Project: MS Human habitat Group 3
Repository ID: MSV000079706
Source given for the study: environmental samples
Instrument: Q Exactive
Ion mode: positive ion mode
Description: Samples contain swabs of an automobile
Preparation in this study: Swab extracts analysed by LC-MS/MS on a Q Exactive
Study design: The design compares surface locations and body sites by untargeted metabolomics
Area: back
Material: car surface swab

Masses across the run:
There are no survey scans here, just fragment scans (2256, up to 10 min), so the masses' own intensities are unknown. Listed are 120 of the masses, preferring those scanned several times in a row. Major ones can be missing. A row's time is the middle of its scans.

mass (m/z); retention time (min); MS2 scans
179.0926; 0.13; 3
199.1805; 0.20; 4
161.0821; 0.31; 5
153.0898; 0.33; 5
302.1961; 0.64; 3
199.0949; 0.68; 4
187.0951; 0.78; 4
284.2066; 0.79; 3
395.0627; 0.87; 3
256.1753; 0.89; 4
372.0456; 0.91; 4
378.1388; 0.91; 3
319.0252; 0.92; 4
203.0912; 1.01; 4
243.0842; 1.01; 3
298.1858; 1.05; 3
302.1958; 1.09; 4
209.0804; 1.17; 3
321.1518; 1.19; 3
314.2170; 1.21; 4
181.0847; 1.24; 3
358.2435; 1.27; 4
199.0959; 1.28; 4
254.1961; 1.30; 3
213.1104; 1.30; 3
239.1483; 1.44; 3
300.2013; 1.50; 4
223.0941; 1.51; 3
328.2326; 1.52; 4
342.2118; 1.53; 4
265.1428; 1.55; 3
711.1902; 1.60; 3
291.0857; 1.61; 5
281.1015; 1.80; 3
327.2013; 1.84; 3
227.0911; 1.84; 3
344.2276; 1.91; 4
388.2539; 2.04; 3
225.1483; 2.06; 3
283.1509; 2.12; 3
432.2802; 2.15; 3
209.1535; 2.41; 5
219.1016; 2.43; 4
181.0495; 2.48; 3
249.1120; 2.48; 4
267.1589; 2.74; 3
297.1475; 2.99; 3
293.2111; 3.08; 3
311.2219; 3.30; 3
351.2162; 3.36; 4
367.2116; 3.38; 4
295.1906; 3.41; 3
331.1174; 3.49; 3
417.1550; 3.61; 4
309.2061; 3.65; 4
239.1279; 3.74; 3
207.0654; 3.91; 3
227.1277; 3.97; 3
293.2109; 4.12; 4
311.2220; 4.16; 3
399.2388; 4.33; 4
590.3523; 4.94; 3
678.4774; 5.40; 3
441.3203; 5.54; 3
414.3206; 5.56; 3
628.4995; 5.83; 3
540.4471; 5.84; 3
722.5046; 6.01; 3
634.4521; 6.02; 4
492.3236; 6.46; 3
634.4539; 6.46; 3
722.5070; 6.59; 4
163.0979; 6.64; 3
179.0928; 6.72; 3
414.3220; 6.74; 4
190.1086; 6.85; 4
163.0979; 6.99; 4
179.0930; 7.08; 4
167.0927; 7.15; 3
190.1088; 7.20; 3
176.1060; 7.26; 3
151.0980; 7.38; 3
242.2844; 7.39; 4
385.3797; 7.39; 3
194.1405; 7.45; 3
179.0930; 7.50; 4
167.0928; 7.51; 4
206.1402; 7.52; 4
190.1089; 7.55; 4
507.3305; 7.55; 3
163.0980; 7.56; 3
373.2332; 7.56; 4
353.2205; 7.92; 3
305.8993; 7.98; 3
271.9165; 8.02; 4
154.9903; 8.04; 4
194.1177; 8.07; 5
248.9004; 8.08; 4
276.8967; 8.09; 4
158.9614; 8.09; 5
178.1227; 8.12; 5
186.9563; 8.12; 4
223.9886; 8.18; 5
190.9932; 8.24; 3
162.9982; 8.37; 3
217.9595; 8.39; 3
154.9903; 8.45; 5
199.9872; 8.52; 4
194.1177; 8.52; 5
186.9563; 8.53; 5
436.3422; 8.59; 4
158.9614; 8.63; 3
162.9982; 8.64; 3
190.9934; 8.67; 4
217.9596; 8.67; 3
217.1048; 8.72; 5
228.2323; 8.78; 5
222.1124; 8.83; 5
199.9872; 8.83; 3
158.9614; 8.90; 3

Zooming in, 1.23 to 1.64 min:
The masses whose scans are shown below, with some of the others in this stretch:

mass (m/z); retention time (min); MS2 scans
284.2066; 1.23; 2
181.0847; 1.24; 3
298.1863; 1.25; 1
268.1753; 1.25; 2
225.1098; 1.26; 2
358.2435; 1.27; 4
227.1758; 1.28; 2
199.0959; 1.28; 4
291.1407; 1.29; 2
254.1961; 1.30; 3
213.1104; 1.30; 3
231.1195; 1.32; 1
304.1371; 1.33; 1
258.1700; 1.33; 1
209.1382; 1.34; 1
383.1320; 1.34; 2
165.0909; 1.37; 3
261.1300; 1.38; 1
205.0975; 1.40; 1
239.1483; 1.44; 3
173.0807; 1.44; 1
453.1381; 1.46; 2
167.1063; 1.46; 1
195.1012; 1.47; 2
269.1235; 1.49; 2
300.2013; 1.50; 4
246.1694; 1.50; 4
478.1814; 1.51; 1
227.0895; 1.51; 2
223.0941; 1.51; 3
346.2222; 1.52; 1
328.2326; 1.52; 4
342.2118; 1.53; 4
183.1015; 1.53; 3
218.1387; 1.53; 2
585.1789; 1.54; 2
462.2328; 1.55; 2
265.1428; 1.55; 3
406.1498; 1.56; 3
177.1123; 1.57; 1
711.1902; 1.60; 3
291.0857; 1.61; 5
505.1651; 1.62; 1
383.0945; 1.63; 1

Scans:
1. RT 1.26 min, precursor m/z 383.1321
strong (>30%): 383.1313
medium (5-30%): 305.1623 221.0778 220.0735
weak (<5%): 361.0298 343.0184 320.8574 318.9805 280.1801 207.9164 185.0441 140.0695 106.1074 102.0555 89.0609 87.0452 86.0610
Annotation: Ion formula probably C16H24NaO9+. A better scan would help confirm this.

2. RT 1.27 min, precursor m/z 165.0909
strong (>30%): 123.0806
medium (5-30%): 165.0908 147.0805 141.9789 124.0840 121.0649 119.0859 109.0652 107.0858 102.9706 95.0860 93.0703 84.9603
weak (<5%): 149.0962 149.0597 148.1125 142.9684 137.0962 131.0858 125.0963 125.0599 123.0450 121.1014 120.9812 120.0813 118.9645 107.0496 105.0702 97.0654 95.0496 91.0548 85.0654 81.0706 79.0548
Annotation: C10H13O2+; most likely C10H12O2 as [M+H]+. No structure assigned. (p = 0.83).
Peak formulas, by exact mass:
79.0548: C6H7+ (C4H6O2 lost)
81.0706: C6H9+ (C4H4O2 lost)
93.0703: C7H9+ (C3H4O2 lost)
95.0860: C7H11+ (C3H2O2 lost)
105.0702: C8H9+ (C2H4O2 lost)
107.0858: C8H11+ (C2H2O2 lost)
109.0652: C7H9O+ (C3H4O lost)
119.0859: C9H11+ (CH2O2 lost)
121.0649: C8H9O+ (C2H4O lost)
123.0806: C8H11O+ (C2H2O lost)
147.0805: C10H11O+ (H2O lost)
149.0597: C9H9O2+ (CH4 lost)
165.0908: precursor

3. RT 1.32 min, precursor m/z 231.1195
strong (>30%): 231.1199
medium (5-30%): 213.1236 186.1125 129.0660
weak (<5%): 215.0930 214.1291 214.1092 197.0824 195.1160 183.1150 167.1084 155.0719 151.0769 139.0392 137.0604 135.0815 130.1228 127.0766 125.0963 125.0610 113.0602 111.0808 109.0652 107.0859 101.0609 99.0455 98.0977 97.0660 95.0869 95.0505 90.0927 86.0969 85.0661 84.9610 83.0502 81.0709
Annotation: Low-mass fragments fit 107.0859 C8H11+. Formula: undetermined. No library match.

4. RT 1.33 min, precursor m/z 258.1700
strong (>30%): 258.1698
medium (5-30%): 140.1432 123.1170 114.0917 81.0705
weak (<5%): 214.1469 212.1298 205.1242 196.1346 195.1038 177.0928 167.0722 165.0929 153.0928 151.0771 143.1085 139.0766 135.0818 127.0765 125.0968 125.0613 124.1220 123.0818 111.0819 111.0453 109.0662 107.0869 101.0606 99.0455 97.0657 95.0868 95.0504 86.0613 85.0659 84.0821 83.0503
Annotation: Ion formula probably C13H24NO4+.

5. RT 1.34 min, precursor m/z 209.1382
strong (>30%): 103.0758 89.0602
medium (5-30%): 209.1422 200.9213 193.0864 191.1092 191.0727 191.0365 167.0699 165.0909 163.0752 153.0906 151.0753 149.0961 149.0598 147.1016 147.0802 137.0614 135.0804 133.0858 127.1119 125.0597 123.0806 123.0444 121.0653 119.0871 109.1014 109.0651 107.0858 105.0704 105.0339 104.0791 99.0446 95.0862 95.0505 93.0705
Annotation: [M+H]+ of C9H20O5; best candidate, uncertain: COCCOCCOCCOCCO. (p = 0.54).
Peak formulas, by exact mass:
89.0602: C4H9O2+ (C5H12O3 lost)
93.0705: C7H9+
95.0862: C7H11+
99.0446: C5H7O2+
103.0758: C5H11O2+ (C4H10O3 lost)
105.0704: C8H9+
107.0858: C8H11+
109.0651: C7H9O+
109.1014: C8H13+
121.0653: C8H9O+
123.0806: C8H11O+
125.0597: C7H9O2+
127.1119: C8H15O+
147.1016: C7H15O3+ (C2H6O2 lost)
Candidates for C9H20O5 [M+H]+, with the chance of each:
COCCOCCOCCOCCO: 0.54
not listed: 0.46

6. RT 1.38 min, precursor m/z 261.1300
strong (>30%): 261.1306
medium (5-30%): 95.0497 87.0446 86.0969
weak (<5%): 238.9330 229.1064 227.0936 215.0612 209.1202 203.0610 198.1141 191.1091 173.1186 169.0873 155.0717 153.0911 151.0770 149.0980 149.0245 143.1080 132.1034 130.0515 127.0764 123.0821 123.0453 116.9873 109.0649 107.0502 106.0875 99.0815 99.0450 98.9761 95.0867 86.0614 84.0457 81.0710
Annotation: Low-mass fragments fit 109.0649 C7H9O+, 95.0497 C6H7O+. Formula: undetermined. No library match.

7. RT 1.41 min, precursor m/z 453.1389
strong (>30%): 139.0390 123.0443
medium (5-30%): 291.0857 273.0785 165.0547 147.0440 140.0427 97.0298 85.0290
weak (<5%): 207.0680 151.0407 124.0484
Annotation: [M+H]+ of C21H24O11; a weak lead is Catechin 7-O-glucopyranoside, OCC1OC(Oc2cc(O)c3c(c2)OC(c2ccc(O)c(O)c2)C(O)C3)C(O)C(O)C1O or something close to it. (p = 0.50). Class: Flavonoids.
Peak formulas, by exact mass:
85.0290: C4H5O2+
123.0443: C7H7O2+
139.0390: C7H7O3+
147.0440: C9H7O2+
165.0547: C9H9O3+
291.0857: C15H15O6+ (C6H10O5 lost)

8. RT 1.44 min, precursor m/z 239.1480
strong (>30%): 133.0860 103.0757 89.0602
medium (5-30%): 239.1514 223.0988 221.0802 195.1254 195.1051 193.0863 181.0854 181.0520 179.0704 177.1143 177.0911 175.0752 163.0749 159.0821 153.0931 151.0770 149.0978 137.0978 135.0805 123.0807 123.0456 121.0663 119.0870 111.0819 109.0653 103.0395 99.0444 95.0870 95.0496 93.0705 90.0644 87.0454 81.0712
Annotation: [M+H]+ of C10H22O6; a weak lead is pentaethylene glycol, OCCOCCOCCOCCOCCO or something close to it. A better scan would help confirm this. (p = 0.54).
Peak formulas, by exact mass:
89.0602: C4H9O2+ (C6H14O4 lost)
93.0705: C7H9+
95.0496: C6H7O+
99.0444: C5H7O2+
103.0395: C4H7O3+
103.0757: C5H11O2+ (C5H12O4 lost)
109.0653: C7H9O+
123.0807: C8H11O+
239.1514: precursor
Candidates for C10H22O6 [M+H]+, with the chance of each:
pentaethylene glycol, OCCOCCOCCOCCOCCO: 0.38
not listed: 0.62

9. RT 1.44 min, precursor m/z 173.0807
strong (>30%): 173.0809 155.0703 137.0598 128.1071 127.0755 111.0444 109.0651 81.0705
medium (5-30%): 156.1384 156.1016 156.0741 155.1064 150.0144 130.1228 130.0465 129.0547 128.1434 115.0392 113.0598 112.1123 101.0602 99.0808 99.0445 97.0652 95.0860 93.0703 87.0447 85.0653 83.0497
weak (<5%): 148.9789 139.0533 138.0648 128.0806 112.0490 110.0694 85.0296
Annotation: Ion formula C8H13O4+; adduct and structure open. (p = 0.97).
Peak formulas, by exact mass:
81.0705: C6H9+ (C2H4O4 lost)
83.0497: C5H7O+ (C3H6O3 lost)
85.0653: C5H9O+ (C3H4O3 lost)
87.0447: C4H7O2+ (C4H6O2 lost)
93.0703: C7H9+ (CH4O4 lost)
95.0860: C7H11+ (CH2O4 lost)
97.0652: C6H9O+ (C2H4O3 lost)
99.0445: C5H7O2+ (C3H6O2 lost)
99.0808: C6H11O+ (C2H2O3 lost)
101.0602: C5H9O2+ (C3H4O2 lost)
109.0651: C7H9O+ (CH2O2 + H2O lost)
111.0444: C6H7O2+ (C2H6O2 lost)
113.0598: C6H9O2+ (C2H4O2 lost)
115.0392: C5H7O3+ (C3H6O lost)
127.0755: C7H11O2+ (CH2O2 lost)
129.0547: C6H9O3+ (C2H4O lost)
137.0598: C8H9O2+ (2 H2O lost)
155.0703: C8H11O3+ (H2O lost)
173.0809: precursor

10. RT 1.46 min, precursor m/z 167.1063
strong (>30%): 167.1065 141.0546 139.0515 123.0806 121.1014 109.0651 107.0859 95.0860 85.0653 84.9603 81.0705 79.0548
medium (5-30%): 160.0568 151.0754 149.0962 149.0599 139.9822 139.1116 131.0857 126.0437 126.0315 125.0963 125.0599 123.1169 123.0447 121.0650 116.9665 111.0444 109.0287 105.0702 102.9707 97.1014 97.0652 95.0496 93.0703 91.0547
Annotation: C10H15O2+; most likely C10H14O2 as [M+H]+. No structure assigned. (p = 0.90).
Peak formulas, by exact mass:
79.0548: C6H7+ (C4H8O2 lost)
81.0705: C6H9+ (C4H6O2 lost)
85.0653: C5H9O+ (C5H6O lost)
91.0547: C7H7+ (C3H8O2 lost)
93.0703: C7H9+ (C3H6O2 lost)
95.0496: C6H7O+ (C4H8O lost)
95.0860: C7H11+ (C3H4O2 lost)
97.0652: C6H9O+ (C4H6O lost)
97.1014: C7H13+ (C3H2O2 lost)
105.0702: C8H9+ (C2H6O2 lost)
107.0859: C8H11+ (C2H4O2 lost)
109.0287: C6H5O2+ (C4H10 lost)
109.0651: C7H9O+ (C3H6O lost)
111.0444: C6H7O2+ (C4H8 lost)
121.0650: C8H9O+ (C2H6O lost)
121.1014: C9H13+ (CH2O2 lost)
123.0447: C7H7O2+ (C3H8 lost)
123.0806: C8H11O+ (C2H4O lost)
123.1169: C9H15+ (CO2 lost)
125.0599: C7H9O2+ (C3H6 lost)
125.0963: C8H13O+ (C2H2O lost)
131.0857: C10H11+ (2 H2O lost)
139.1116: C9H15O+ (CO lost)
149.0962: C10H13O+ (H2O lost)
151.0754: C9H11O2+ (CH4 lost)
167.1065: precursor

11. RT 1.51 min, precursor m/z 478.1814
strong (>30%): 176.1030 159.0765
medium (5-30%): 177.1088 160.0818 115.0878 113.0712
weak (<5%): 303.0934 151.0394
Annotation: Low-mass fragments fit 159.0765 C6H11N2O3+, 113.0712 C5H9N2O+. Formula: undetermined. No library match.

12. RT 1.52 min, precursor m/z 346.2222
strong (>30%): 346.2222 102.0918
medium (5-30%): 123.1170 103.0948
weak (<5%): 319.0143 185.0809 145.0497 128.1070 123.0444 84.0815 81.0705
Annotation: C17H32NO6+; most likely C17H31NO6 as [M+H]+. No structure assigned. (p = 0.98).
Peak formulas, by exact mass:
81.0705: C6H9+
102.0918: C5H12NO+
123.1170: C9H15+
128.1070: C7H14NO+
145.0497: C6H9O4+
346.2222: precursor
Candidates for C17H31NO6 [M+H]+, with the chance of each:
CC1(C)CC(OC(=O)CCC(=O)OCCO)CC(C)(C)N1CCO (in silico): 0.16
CC1(C)CC(OCCOC(=O)CCC(=O)O)CC(C)(C)N1CCO (in silico): 0.05
not listed: 0.79

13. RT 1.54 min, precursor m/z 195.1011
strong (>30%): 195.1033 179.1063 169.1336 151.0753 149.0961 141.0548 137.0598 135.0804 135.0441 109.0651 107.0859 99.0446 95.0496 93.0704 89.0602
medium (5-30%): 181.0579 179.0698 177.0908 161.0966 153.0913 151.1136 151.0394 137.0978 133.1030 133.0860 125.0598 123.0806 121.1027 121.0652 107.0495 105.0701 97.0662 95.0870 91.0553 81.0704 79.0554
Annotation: Ion formula C11H15O3+; adduct and structure open. (p = 1.00).
Peak formulas, by exact mass:
81.0704: C6H9+ (C5H6O3 lost)
91.0553: C7H7+ (C4H8O3 lost)
93.0704: C7H9+ (C4H6O3 lost)
95.0496: C6H7O+ (C5H8O2 lost)
99.0446: C5H7O2+ (C6H8O lost)
105.0701: C8H9+ (C3H6O3 lost)
107.0495: C7H7O+ (C4H8O2 lost)
107.0859: C8H11+ (C3H4O3 lost)
109.0651: C7H9O+ (C4H6O2 lost)
121.0652: C8H9O+ (C3H6O2 lost)
123.0806: C8H11O+ (C3H4O2 lost)
125.0598: C7H9O2+ (C4H6O lost)
135.0441: C8H7O2+ (C3H8O lost)
137.0598: C8H9O2+ (C3H6O lost)
141.0548: C7H9O3+ (C4H6 lost)
149.0961: C10H13O+ (CH2O2 lost)
151.0394: C8H7O3+ (C3H8 lost)
151.0753: C9H11O2+ (C2H4O lost)
153.0913: C9H13O2+ (C2H2O lost)
177.0908: C11H13O2+ (H2O lost)
179.0698: C10H11O3+ (CH4 lost)
195.1033: precursor

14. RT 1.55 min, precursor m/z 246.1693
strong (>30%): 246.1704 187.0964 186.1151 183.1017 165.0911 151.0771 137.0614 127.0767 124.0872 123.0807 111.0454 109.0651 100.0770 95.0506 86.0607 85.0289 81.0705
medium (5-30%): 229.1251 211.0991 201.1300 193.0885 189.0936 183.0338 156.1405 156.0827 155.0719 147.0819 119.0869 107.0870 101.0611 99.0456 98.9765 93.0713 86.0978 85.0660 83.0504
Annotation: Ion formula probably C12H24NO4+.

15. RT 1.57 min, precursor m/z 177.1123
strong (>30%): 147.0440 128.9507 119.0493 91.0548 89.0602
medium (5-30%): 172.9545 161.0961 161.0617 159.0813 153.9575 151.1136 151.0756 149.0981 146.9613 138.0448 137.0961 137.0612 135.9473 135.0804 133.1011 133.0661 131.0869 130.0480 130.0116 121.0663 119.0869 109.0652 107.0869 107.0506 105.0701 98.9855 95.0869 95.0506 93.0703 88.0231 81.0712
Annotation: Ion formula probably C8H17O4+. Much of the strong signal is not assigned to this ion.

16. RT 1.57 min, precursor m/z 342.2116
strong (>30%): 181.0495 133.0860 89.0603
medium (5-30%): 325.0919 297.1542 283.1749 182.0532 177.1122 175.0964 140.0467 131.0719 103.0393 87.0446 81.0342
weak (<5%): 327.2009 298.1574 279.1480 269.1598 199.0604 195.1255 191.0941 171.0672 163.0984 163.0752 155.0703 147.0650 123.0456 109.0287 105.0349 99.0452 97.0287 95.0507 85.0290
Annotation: Ion formula probably C14H32NO8+. (p = 0.67).
Peak formulas, by exact mass:
81.0342: C5H5O+
87.0446: C4H7O2+
89.0603: C4H9O2+
103.0393: C4H7O3+
109.0287: C6H5O2+
155.0703: C8H11O3+
175.0964: C8H15O4+
181.0495: C9H9O4+
283.1749: C12H27O7+ (C2H5NO lost)
297.1542: C12H25O8+ (C2H7N lost)

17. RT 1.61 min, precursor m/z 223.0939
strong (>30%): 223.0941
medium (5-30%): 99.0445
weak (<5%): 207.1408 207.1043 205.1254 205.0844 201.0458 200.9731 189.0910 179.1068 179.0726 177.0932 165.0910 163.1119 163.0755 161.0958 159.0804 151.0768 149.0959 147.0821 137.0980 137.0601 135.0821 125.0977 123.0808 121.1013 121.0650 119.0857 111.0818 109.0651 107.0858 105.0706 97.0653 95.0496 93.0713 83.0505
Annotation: C10H16NaO4+; most likely C10H16O4 as [M+Na]+. No structure assigned.

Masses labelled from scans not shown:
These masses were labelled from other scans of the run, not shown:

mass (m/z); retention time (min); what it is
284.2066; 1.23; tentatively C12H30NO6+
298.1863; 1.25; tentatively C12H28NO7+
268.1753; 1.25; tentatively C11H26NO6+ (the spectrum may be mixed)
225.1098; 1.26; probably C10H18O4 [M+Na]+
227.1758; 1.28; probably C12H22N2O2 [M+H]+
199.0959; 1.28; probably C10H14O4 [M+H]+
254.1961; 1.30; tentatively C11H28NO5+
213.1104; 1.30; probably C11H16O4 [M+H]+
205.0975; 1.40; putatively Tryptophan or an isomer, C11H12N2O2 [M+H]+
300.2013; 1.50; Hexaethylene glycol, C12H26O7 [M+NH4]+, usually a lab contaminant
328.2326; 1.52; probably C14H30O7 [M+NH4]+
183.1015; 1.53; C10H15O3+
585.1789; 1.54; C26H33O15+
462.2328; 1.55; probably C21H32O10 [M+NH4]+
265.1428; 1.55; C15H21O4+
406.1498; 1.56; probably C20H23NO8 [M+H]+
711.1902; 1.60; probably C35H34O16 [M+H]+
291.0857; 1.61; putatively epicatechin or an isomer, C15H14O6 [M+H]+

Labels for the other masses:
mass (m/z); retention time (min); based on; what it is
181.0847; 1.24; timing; probably [M+H-H2O]+ of the molecule that gives 199.0959 (C10H14O4)
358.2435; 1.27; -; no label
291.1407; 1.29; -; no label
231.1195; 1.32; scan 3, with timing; probably [M+Na]+ of the molecule that gives 209.1382 (tentatively COCCOCCOCCOCCO), usually a lab contaminant
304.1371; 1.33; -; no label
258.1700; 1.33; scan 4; tentatively C13H24NO4+
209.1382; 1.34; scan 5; tentatively COCCOCCOCCOCCO, C9H20O5 [M+H]+, usually a lab contaminant
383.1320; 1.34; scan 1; tentatively C16H24NaO9+
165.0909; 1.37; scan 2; probably C10H12O2 [M+H]+
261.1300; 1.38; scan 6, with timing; probably [M+Na]+ of the molecule that gives 239.1483 (tentatively pentaethylene glycol or an isomer), usually a lab contaminant
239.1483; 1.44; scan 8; tentatively pentaethylene glycol or an isomer, C10H22O6 [M+H]+, usually a lab contaminant
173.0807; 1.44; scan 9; C8H13O4+
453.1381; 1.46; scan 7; tentatively Catechin 7-O-glucopyranoside or an isomer, C21H24O11 [M+H]+
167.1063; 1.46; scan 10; probably C10H14O2 [M+H]+
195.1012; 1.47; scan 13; C11H15O3+
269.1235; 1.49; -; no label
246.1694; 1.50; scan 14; tentatively C12H24NO4+
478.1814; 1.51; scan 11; no label
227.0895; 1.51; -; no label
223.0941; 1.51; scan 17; probably C10H16O4 [M+Na]+
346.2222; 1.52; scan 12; probably C17H31NO6 [M+H]+
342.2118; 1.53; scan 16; tentatively C14H32NO8+
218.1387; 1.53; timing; probably [M+NH4]+ of the molecule that gives 223.0941 (C10H16O4)
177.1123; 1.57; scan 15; tentatively C8H17O4+ (the spectrum may be mixed)
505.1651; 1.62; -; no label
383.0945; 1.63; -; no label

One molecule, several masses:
- At 1.28 min, 2 masses probably come from one molecule, C10H14O4: 199.0959 [M+H]+ and 181.0847 [M+H-H2O]+.
- At 1.34 min, 2 masses probably come from one molecule, tentatively COCCOCCOCCOCCO (C9H20O5), usually a lab contaminant: 209.1382 [M+H]+ and 231.1195 [M+Na]+.
- At 1.44 min, 2 masses probably come from one molecule, tentatively pentaethylene glycol or an isomer (C10H22O6), usually a lab contaminant: 239.1483 [M+H]+ and 261.1300 [M+Na]+.
- At 1.51 min, 2 masses probably come from one molecule, C10H16O4: 223.0941 [M+Na]+ and 218.1387 [M+NH4]+.